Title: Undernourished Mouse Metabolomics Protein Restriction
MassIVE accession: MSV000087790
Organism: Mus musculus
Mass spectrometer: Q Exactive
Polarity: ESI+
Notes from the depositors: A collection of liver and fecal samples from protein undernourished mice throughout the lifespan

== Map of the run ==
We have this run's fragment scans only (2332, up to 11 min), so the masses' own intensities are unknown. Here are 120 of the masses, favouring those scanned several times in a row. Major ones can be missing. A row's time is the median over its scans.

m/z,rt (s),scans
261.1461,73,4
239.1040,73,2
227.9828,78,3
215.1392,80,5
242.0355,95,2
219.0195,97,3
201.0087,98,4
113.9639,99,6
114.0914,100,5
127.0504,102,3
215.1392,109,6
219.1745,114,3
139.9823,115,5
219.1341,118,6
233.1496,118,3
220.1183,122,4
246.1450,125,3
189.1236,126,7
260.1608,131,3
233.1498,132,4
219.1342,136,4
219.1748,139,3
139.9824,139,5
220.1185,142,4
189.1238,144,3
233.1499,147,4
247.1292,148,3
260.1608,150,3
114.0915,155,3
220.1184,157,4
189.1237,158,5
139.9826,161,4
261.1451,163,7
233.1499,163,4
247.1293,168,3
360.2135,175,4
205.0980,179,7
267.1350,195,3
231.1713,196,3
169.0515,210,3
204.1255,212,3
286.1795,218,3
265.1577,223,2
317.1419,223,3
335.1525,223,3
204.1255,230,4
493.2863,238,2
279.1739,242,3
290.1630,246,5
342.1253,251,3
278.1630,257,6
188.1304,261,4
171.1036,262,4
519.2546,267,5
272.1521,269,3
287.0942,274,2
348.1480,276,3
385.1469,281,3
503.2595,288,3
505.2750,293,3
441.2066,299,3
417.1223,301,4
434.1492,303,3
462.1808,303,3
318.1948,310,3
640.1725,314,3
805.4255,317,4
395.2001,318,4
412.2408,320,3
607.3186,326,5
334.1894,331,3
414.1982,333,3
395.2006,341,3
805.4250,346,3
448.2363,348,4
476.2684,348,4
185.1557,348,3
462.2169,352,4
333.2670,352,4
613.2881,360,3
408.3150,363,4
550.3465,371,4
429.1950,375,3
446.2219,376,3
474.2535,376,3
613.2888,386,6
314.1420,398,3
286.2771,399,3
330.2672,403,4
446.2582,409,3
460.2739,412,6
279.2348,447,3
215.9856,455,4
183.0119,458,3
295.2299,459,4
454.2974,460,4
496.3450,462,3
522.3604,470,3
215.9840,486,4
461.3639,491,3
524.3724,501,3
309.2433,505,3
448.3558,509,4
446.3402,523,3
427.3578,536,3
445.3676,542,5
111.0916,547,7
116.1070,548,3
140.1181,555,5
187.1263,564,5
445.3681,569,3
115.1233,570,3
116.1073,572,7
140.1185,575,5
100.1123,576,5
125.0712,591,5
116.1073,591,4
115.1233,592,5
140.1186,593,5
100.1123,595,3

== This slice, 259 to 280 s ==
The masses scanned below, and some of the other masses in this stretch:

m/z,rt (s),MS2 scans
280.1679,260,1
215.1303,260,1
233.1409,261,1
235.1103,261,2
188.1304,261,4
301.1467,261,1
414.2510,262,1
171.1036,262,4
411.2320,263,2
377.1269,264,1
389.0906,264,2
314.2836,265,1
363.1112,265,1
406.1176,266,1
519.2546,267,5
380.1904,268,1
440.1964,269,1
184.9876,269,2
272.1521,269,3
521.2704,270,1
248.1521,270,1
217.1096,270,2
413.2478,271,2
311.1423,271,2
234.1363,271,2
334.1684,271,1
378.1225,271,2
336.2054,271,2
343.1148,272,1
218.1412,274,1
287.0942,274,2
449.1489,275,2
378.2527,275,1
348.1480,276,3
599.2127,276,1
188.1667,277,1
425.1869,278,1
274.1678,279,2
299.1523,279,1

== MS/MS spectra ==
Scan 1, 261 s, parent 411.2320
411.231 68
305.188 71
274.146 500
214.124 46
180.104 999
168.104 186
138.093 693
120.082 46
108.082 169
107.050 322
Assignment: C24H31N2O4+; most likely C24H30N2O4 as [M+H]+. No structure assigned. This scan alone may not settle the call. Confidence 0.82.
Annotated peaks:
  m/z 107.050 C7H7O+
  m/z 108.082 C7H10N+
  m/z 120.082 C8H10N+
  m/z 138.093 C8H12NO+
  m/z 168.104 C9H14NO2+
  m/z 180.104 C10H14NO2+
  m/z 214.124 C14H16NO+ (C10H15NO3 lost)
  m/z 274.146 C16H20NO3+ (C8H11NO lost)
  m/z 411.231 precursor

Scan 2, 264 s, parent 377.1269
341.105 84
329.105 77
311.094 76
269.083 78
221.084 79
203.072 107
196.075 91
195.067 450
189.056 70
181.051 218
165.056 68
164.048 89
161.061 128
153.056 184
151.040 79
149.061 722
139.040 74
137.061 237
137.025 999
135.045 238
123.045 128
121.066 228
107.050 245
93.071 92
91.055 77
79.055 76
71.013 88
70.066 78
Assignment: C19H21O8+; most likely C19H20O8 as [M+H]+. No structure assigned. This scan alone may not settle the call. Confidence 0.77.
Annotated peaks:
  m/z 71.013 C3H3O2+
  m/z 79.055 C6H7+
  m/z 91.055 C7H7+
  m/z 93.071 C7H9+
  m/z 107.050 C7H7O+
  m/z 121.066 C8H9O+
  m/z 123.045 C7H7O2+
  m/z 135.045 C8H7O2+
  m/z 137.025 C7H5O3+
  m/z 137.061 C8H9O2+
  m/z 139.040 C7H7O3+
  m/z 149.061 C9H9O2+
  m/z 151.040 C8H7O3+
  m/z 153.056 C8H9O3+
  m/z 161.061 C10H9O2+
  m/z 165.056 C9H9O3+
  m/z 181.051 C9H9O4+ (C10H12O4 lost)
  m/z 189.056 C11H9O3+ (C8H12O5 lost)
  m/z 195.067 C10H11O4+ (C9H10O4 lost)
  m/z 203.072 C12H11O3+ (C7H10O5 lost)
  m/z 269.083 C16H13O4+ (C3H8O4 lost)
  m/z 311.094 C18H15O5+
  m/z 329.105 C18H17O6+ (CH4O2 lost)
  m/z 341.105 C19H17O6+ (2 H2O lost)

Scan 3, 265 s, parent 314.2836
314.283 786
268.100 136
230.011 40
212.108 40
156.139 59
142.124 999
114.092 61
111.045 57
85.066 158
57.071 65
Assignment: C17H36N3O2+; most likely C17H35N3O2 as [M+H]+. No structure assigned. This scan alone may not settle the call. Confidence 0.80.
Annotated peaks:
  m/z 57.071 C4H9+
  m/z 85.066 C5H9O+
  m/z 111.045 C6H7O2+
  m/z 114.092 C6H12NO+
  m/z 142.124 C8H16NO+ (C9H20N2O lost)
  m/z 156.139 C9H18NO+ (C8H18N2O lost)
  m/z 314.283 precursor

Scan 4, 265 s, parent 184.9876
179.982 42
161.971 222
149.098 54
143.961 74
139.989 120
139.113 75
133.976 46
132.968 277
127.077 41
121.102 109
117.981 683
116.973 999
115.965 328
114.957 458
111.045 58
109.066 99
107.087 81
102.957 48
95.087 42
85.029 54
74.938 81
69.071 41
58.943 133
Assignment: Reads as inorganic or metal-containing ion. Confidence 0.80.

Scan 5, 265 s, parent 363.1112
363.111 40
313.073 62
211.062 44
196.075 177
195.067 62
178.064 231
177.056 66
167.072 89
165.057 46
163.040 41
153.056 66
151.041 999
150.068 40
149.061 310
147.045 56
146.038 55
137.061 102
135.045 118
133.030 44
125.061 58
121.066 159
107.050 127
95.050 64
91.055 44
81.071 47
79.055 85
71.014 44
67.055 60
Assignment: C18H19O8+; most likely C18H18O8 as [M+H]+. No structure assigned. Confidence 0.87.
Chance of each structure for C18H18O8 [M+H]+:
  18% COc1cc(C(=O)C(CO)Oc2ccc(C(=O)O)cc2OC)ccc1O (in silico)
  82% not listed
Annotated peaks:
  m/z 67.055 C5H7+
  m/z 71.014 C3H3O2+
  m/z 79.055 C6H7+
  m/z 81.071 C6H9+
  m/z 91.055 C7H7+
  m/z 95.050 C6H7O+
  m/z 107.050 C7H7O+
  m/z 121.066 C8H9O+
  m/z 125.061 C7H9O2+
  m/z 133.030 C8H5O2+
  m/z 135.045 C8H7O2+
  m/z 137.061 C8H9O2+
  m/z 147.045 C9H7O2+
  m/z 149.061 C9H9O2+
  m/z 151.041 C8H7O3+
  m/z 153.056 C8H9O3+
  m/z 163.040 C9H7O3+
  m/z 165.057 C9H9O3+ (C9H10O5 lost)
  m/z 167.072 C9H11O3+ (C9H8O5 lost)
  m/z 177.056 C10H9O3+ (C8H10O5 lost)
  m/z 195.067 C10H11O4+ (C8H8O4 lost)
  m/z 211.062 C10H11O5+ (C8H8O3 lost)
  m/z 313.073 C17H13O6+
  m/z 363.111 precursor

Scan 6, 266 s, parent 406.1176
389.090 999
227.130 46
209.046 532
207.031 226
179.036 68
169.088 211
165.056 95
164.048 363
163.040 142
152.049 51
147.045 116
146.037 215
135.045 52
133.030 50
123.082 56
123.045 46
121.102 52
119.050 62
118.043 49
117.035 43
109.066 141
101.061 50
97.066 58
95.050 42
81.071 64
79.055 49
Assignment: Losses from the precursor: NH3 to 389.090. Fragments with one fitting formula: 121.102 C9H13+, 81.071 C6H9+. Candidate ion formulas, none certain: C16H24NO9S+, score 0.27; C19H20NO9+, score 0.27; C25H16N3O3+, score 0.18. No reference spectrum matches.

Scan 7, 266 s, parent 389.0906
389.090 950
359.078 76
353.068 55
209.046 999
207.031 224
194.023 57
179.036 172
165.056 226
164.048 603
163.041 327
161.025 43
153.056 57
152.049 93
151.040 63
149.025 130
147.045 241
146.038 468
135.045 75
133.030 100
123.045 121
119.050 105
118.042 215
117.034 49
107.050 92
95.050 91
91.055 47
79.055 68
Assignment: Candidate ion formulas, none certain: C19H17O9+, score 0.66; C16H21O9S+, score 0.15. Assuming C19H17O9+: peaks explained: 359.078 C18H15O8+, 353.068 C19H13O7+, 209.046 C10H9O5+, 207.031 C10H7O5+, 179.036 C9H7O4+, 165.056 C9H9O3+, 163.041 C9H7O3+, 161.025 C9H5O3+, 153.056 C8H9O3+, 151.040 C8H7O3+, 149.025 C8H5O3+, 147.045 C9H7O2+, 135.045 C8H7O2+, 133.030 C8H5O2+, 123.045 C7H7O2+, 119.050 C8H7O+, 117.034 C8H5O+, 107.050 C7H7O+, 95.050 C6H7O+, 91.055 C7H7+, 79.055 C6H7+. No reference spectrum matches.

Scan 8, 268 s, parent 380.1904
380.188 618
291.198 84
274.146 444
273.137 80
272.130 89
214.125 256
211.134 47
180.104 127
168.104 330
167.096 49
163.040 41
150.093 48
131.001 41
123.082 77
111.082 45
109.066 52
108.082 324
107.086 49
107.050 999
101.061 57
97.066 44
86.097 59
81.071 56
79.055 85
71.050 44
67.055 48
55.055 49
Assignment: Ion formula probably C16H30NO9+. This scan alone may not settle the call. Confidence 0.88.
Annotated peaks:
  m/z 55.055 C4H7+
  m/z 67.055 C5H7+
  m/z 71.050 C4H7O+
  m/z 79.055 C6H7+
  m/z 81.071 C6H9+
  m/z 97.066 C6H9O+
  m/z 101.061 C5H9O2+
  m/z 107.050 C7H7O+
  m/z 107.086 C8H11+
  m/z 109.066 C7H9O+
  m/z 111.082 C7H11O+
  m/z 123.082 C8H11O+
  m/z 150.093 C9H12NO+
  m/z 163.040 C9H7O3+
  m/z 168.104 C9H14NO2+
  m/z 180.104 C10H14NO2+
  m/z 211.134 C12H19O3+ (C4H11NO6 lost)
  m/z 214.125 C14H16NO+
  m/z 273.137 C13H21O6+ (C3H9NO3 lost)
  m/z 380.188 precursor

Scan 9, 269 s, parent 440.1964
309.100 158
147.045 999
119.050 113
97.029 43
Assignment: Candidate ion formulas, none certain: C18H34NO9S+, score 0.19. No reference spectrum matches.

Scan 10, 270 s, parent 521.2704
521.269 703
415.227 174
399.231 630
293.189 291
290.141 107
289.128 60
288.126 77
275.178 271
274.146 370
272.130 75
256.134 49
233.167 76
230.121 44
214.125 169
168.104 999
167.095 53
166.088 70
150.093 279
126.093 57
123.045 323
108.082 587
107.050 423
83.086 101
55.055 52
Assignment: Ion formula probably C30H37N2O6+. Confidence 0.53.
Annotated peaks:
  m/z 55.055 C4H7+
  m/z 83.086 C6H11+
  m/z 107.050 C7H7O+
  m/z 108.082 C7H10N+
  m/z 123.045 C7H7O2+
  m/z 126.093 C7H12NO+
  m/z 150.093 C9H12NO+
  m/z 166.088 C9H12NO2+
  m/z 168.104 C9H14NO2+
  m/z 214.125 C14H16NO+
  m/z 230.121 C14H16NO2+
  m/z 233.167 C14H21N2O+
  m/z 256.134 C16H18NO2+
  m/z 272.130 C16H18NO3+
  m/z 274.146 C16H20NO3+
  m/z 288.126 C16H18NO4+
  m/z 290.141 C16H20NO4+
  m/z 521.269 precursor

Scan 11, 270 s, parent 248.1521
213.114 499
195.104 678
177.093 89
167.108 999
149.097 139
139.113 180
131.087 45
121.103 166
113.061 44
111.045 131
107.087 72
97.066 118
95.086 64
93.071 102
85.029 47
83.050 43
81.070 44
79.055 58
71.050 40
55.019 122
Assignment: C11H22NO5+; most likely C11H18O5 as [M+NH4]+. No structure assigned. This scan alone may not settle the call. Confidence 0.74.
Chance of each structure for C11H18O5 [M+NH4]+:
  9% 4-oxoundecanedioic acid, O=C(O)CCCCCCC(=O)CCC(=O)O (in silico)
  3% 6-oxoundecanedioic acid, O=C(O)CCCCC(=O)CCCCC(=O)O
  88% not listed
Annotated peaks:
  m/z 55.019 C3H3O+ (C8H19NO4 lost)
  m/z 71.050 C4H7O+ (C7H15NO4 lost)
  m/z 79.055 C6H7+
  m/z 81.070 C6H9+ (C5H13NO5 lost)
  m/z 83.050 C5H7O+ (C6H15NO4 lost)
  m/z 85.029 C4H5O2+ (C7H17NO3 lost)
  m/z 93.071 C7H9+
  m/z 95.086 C7H11+ (C4H11NO5 lost)
  m/z 97.066 C6H9O+ (C5H13NO4 lost)
  m/z 107.087 C8H11+
  m/z 111.045 C6H7O2+
  m/z 113.061 C6H9O2+ (C5H13NO3 lost)
  m/z 121.103 C9H13+
  m/z 131.087 C10H11+
  m/z 139.113 C9H15O+ (C2H7NO4 lost)
  m/z 149.097 C10H13O+
  m/z 167.108 C10H15O2+
  m/z 177.093 C11H13O2+
  m/z 195.104 C11H15O3+ (2 H2O + NH3 lost)
  m/z 213.114 C11H17O4+ (H2O + NH3 lost)

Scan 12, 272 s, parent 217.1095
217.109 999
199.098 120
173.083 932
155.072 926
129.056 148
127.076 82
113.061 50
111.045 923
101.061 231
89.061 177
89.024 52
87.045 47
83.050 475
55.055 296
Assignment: Tentatively Lactone G (AA-DEG), O=C1CCCCC(=O)OCCOCCO1 (C10H16O5, [M+H]+). Confidence 0.61.
Chance of each structure for C10H16O5 [M+H]+:
  61% Lactone G (AA-DEG), O=C1CCCCC(=O)OCCOCCO1
  39% not listed
Annotated peaks:
  m/z 55.055 C4H7+ (C6H10O5 lost)
  m/z 83.050 C5H7O+ (C5H10O4 lost)
  m/z 87.045 C4H7O2+ (C6H10O3 lost)
  m/z 89.024 C3H5O3+ (C7H12O2 lost)
  m/z 89.061 C4H9O2+ (C6H8O3 lost)
  m/z 101.061 C5H9O2+ (C5H8O3 lost)
  m/z 111.045 C6H7O2+ (C4H10O3 lost)
  m/z 113.061 C6H9O2+ (C4H8O3 lost)
  m/z 127.076 C7H11O2+ (C3H6O3 lost)
  m/z 129.056 C6H9O3+ (C4H8O2 lost)
  m/z 155.072 C8H11O3+ (C2H6O2 lost)
  m/z 173.083 C8H13O4+ (C2H4O lost)
  m/z 199.098 C10H15O4+ (H2O lost)
  m/z 217.109 precursor

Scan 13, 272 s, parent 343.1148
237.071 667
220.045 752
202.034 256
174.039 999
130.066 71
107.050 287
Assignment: Ion formula probably C17H20NaO6+. This ion alone may not settle the call. Much of the strong signal is not assigned to this ion.

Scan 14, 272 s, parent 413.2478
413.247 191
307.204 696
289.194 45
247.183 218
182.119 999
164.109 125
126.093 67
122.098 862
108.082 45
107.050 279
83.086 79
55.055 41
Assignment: Ion formula probably C24H33N2O4+. This scan alone may not settle the call. Confidence 0.83.
Annotated peaks:
  m/z 55.055 C4H7+
  m/z 83.086 C6H11+
  m/z 107.050 C7H7O+
  m/z 108.082 C7H10N+
  m/z 122.098 C8H12N+
  m/z 126.093 C7H12NO+
  m/z 164.109 C10H14NO+
  m/z 182.119 C10H16NO2+
  m/z 247.183 C15H23N2O+ (C9H10O3 lost)
  m/z 413.247 precursor

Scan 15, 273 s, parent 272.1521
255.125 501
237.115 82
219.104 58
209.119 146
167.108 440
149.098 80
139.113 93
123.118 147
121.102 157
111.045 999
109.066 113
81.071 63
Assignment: Ion formula probably C13H22NO5+. This scan alone may not settle the call. Confidence 0.73.
Annotated peaks:
  m/z 81.071 C6H9+ (C7H13NO5 lost)
  m/z 109.066 C7H9O+ (C6H13NO4 lost)
  m/z 111.045 C6H7O2+ (C7H15NO3 lost)
  m/z 121.102 C9H13+ (C4H9NO5 lost)
  m/z 123.118 C9H15+ (C4H7NO5 lost)
  m/z 139.113 C9H15O+ (C4H7NO4 lost)
  m/z 149.098 C10H13O+ (C3H9NO4 lost)
  m/z 167.108 C10H15O2+ (C3H7NO3 lost)
  m/z 209.119 C12H17O3+ (CH5NO2 lost)
  m/z 219.104 C13H15O3+ (2 H2O + NH3 lost)
  m/z 237.115 C13H17O4+ (H2O + NH3 lost)
  m/z 255.125 C13H19O5+ (NH3 lost)

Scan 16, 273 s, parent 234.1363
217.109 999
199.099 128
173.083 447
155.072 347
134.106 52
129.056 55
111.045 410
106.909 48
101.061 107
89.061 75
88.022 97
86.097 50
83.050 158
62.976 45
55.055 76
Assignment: Elutes with scan 12, and together they fit one molecule, C10H16O5, as [M+H]+ there and [M+NH4]+ here. Likely Lactone G (AA-DEG), O=C1CCCCC(=O)OCCOCCO1 (C10H16O5, [M+NH4]+). This scan alone may not settle the call. Confidence 0.73.
Chance of each structure for C10H16O5 [M+NH4]+:
  73% Lactone G (AA-DEG), O=C1CCCCC(=O)OCCOCCO1
  27% not listed
Annotated peaks:
  m/z 55.055 C4H7+ (C6H13NO5 lost)
  m/z 83.050 C5H7O+ (C5H13NO4 lost)
  m/z 89.061 C4H9O2+ (C6H11NO3 lost)
  m/z 101.061 C5H9O2+ (C5H11NO3 lost)
  m/z 111.045 C6H7O2+
  m/z 129.056 C6H9O3+ (C4H11NO2 lost)
  m/z 155.072 C8H11O3+
  m/z 173.083 C8H13O4+ (C2H7NO lost)
  m/z 199.099 C10H15O4+ (H2O + NH3 lost)
  m/z 217.109 C10H17O5+ (NH3 lost)

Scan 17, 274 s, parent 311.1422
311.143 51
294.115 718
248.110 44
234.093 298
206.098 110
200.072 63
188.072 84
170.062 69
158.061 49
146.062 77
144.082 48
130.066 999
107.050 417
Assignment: C18H19N2O3+; most likely C18H18N2O3 as [M+H]+. No structure assigned. This scan alone may not settle the call. Confidence 0.86.
Annotated peaks:
  m/z 107.050 C7H7O+
  m/z 130.066 C9H8N+ (C9H11NO3 lost)
  m/z 144.082 C10H10N+ (C8H9NO3 lost)
  m/z 146.062 C9H8NO+ (C9H11NO2 lost)
  m/z 158.061 C10H8NO+ (C8H11NO2 lost)
  m/z 170.062 C11H8NO+ (C7H11NO2 lost)
  m/z 188.072 C11H10NO2+ (C7H9NO lost)
  m/z 200.072 C12H10NO2+ (C6H9NO lost)
  m/z 206.098 C15H12N+ (C3H7NO3 lost)
  m/z 234.093 C16H12NO+ (C2H7NO2 lost)
  m/z 248.110 C17H14NO+ (CH5NO2 lost)
  m/z 294.115 C18H16NO3+ (NH3 lost)
  m/z 311.143 precursor

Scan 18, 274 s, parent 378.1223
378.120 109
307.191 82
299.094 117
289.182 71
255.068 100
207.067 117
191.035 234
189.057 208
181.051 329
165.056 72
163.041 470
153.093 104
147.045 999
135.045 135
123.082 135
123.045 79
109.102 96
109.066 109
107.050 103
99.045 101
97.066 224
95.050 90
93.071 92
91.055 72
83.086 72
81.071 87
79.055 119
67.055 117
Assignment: C18H20NO8+; most likely C18H16O8 as [M+NH4]+. No structure assigned. Confidence 0.87.
Chance of each structure for C18H16O8 [M+NH4]+:
  47% O=C(O)C1C(c2ccc(O)c(O)c2)C(C(=O)O)C1c1ccc(O)c(O)c1
  53% not listed
Annotated peaks:
  m/z 67.055 C5H7+
  m/z 79.055 C6H7+
  m/z 81.071 C6H9+
  m/z 83.086 C6H11+
  m/z 91.055 C7H7+
  m/z 93.071 C7H9+
  m/z 95.050 C6H7O+
  m/z 97.066 C6H9O+
  m/z 99.045 C5H7O2+
  m/z 107.050 C7H7O+
  m/z 109.066 C7H9O+
  m/z 109.102 C8H13+
  m/z 123.045 C7H7O2+
  m/z 123.082 C8H11O+
  m/z 135.045 C8H7O2+
  m/z 147.045 C9H7O2+
  m/z 153.093 C9H13O2+
  m/z 163.041 C9H7O3+
  m/z 165.056 C9H9O3+
  m/z 181.051 C9H9O4+ (C9H11NO4 lost)
  m/z 189.057 C11H9O3+ (C7H11NO5 lost)
  m/z 191.035 C10H7O4+ (C8H13NO4 lost)
  m/z 207.067 C11H11O4+ (C7H9NO4 lost)
  m/z 255.068 C15H11O4+ (C3H9NO4 lost)
  m/z 299.094 C17H15O5+ (CH5NO3 lost)
  m/z 378.120 precursor

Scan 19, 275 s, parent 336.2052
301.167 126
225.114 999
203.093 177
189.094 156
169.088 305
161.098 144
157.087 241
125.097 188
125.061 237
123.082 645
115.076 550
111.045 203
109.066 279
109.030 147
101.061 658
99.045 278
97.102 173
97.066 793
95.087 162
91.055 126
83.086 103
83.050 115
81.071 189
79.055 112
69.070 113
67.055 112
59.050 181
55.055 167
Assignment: C15H30NO7+; most likely C15H26O7 as [M+NH4]+. No structure assigned. This scan alone may not settle the call. Confidence 0.81.
Annotated peaks:
  m/z 55.055 C4H7+
  m/z 59.050 C3H7O+
  m/z 67.055 C5H7+
  m/z 69.070 C5H9+
  m/z 79.055 C6H7+
  m/z 81.071 C6H9+
  m/z 83.050 C5H7O+
  m/z 83.086 C6H11+
  m/z 91.055 C7H7+
  m/z 95.087 C7H11+
  m/z 97.066 C6H9O+
  m/z 97.102 C7H13+
  m/z 99.045 C5H7O2+
  m/z 101.061 C5H9O2+
  m/z 109.030 C6H5O2+
  m/z 109.066 C7H9O+
  m/z 111.045 C6H7O2+
  m/z 115.076 C6H11O2+
  m/z 123.082 C8H11O+
  m/z 125.061 C7H9O2+
  m/z 125.097 C8H13O+
  m/z 157.087 C8H13O3+ (C7H17NO4 lost)
  m/z 161.098 C11H13O+
  m/z 169.088 C9H13O3+
  m/z 203.093 C9H15O5+ (C6H15NO2 lost)
  m/z 225.114 C12H17O4+
  m/z 301.167 C15H25O6+ (H2O + NH3 lost)

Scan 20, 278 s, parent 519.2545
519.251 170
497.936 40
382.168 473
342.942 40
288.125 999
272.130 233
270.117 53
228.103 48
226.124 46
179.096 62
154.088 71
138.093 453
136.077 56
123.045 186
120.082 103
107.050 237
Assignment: Ion formula probably C30H35N2O6+. Confidence 0.60.
Annotated peaks:
  m/z 107.050 C7H7O+
  m/z 120.082 C8H10N+
  m/z 123.045 C7H7O2+
  m/z 136.077 C8H10NO+
  m/z 138.093 C8H12NO+
  m/z 154.088 C8H12NO2+
  m/z 226.124 C15H16NO+
  m/z 228.103 C14H14NO2+
  m/z 272.130 C16H18NO3+
  m/z 288.125 C16H18NO4+
  m/z 382.168 C22H24NO5+ (C8H11NO lost)
  m/z 519.251 precursor

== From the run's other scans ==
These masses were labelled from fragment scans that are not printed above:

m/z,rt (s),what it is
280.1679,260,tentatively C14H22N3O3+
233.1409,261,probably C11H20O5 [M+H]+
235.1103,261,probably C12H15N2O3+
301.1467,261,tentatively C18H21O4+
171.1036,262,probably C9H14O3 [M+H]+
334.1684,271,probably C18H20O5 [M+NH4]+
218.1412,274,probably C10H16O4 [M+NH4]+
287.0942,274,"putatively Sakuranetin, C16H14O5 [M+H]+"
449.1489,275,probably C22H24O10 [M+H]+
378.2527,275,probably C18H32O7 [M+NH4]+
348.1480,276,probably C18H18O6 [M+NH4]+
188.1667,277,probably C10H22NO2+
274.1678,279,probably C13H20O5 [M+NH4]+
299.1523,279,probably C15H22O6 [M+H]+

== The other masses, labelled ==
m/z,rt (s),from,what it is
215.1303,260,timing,probably [M+H-H2O]+ of the molecule that gives 233.1409 (C11H20O5)
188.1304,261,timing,probably [M+NH4]+ of the molecule that gives 171.1036 (C9H14O3)
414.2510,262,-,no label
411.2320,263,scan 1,probably C24H30N2O4 [M+H]+
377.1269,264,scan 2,probably C19H20O8 [M+H]+
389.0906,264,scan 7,no label
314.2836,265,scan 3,probably C17H35N3O2 [M+H]+
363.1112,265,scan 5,probably C18H18O8 [M+H]+
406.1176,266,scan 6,no label
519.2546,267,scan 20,tentatively C30H35N2O6+
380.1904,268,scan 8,tentatively C16H30NO9+
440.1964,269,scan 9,no label
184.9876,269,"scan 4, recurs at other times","probably an inorganic or metal-containing ion (perhaps background, or a peak's tail)"
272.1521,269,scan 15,tentatively C13H22NO5+
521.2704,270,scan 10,tentatively C30H37N2O6+
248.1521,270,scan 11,probably C11H18O5 [M+NH4]+
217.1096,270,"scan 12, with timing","probably [M+H]+ of the molecule that gives 234.1363 (likely Lactone G (AA-DEG)), usually a lab contaminant"
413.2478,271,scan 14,tentatively C24H33N2O4+
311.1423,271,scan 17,probably C18H18N2O3 [M+H]+
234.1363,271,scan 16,"likely Lactone G (AA-DEG), C10H16O5 [M+NH4]+, usually a lab contaminant"
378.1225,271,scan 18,probably C18H16O8 [M+NH4]+
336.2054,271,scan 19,probably C15H26O7 [M+NH4]+
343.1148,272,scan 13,tentatively C17H20NaO6+ (the spectrum may be mixed)
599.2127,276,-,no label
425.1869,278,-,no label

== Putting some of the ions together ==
- At 261 s, 2 masses probably come from one molecule, C11H20O5: 233.1409 [M+H]+ and 215.1303 [M+H-H2O]+.
- At 262 s, 2 masses probably come from one molecule, C9H14O3: 171.1036 [M+H]+ and 188.1304 [M+NH4]+.
- At 271 s, 2 masses probably come from one molecule, likely Lactone G (AA-DEG) (C10H16O5), usually a lab contaminant: 234.1363 [M+NH4]+ and 217.1096 [M+H]+.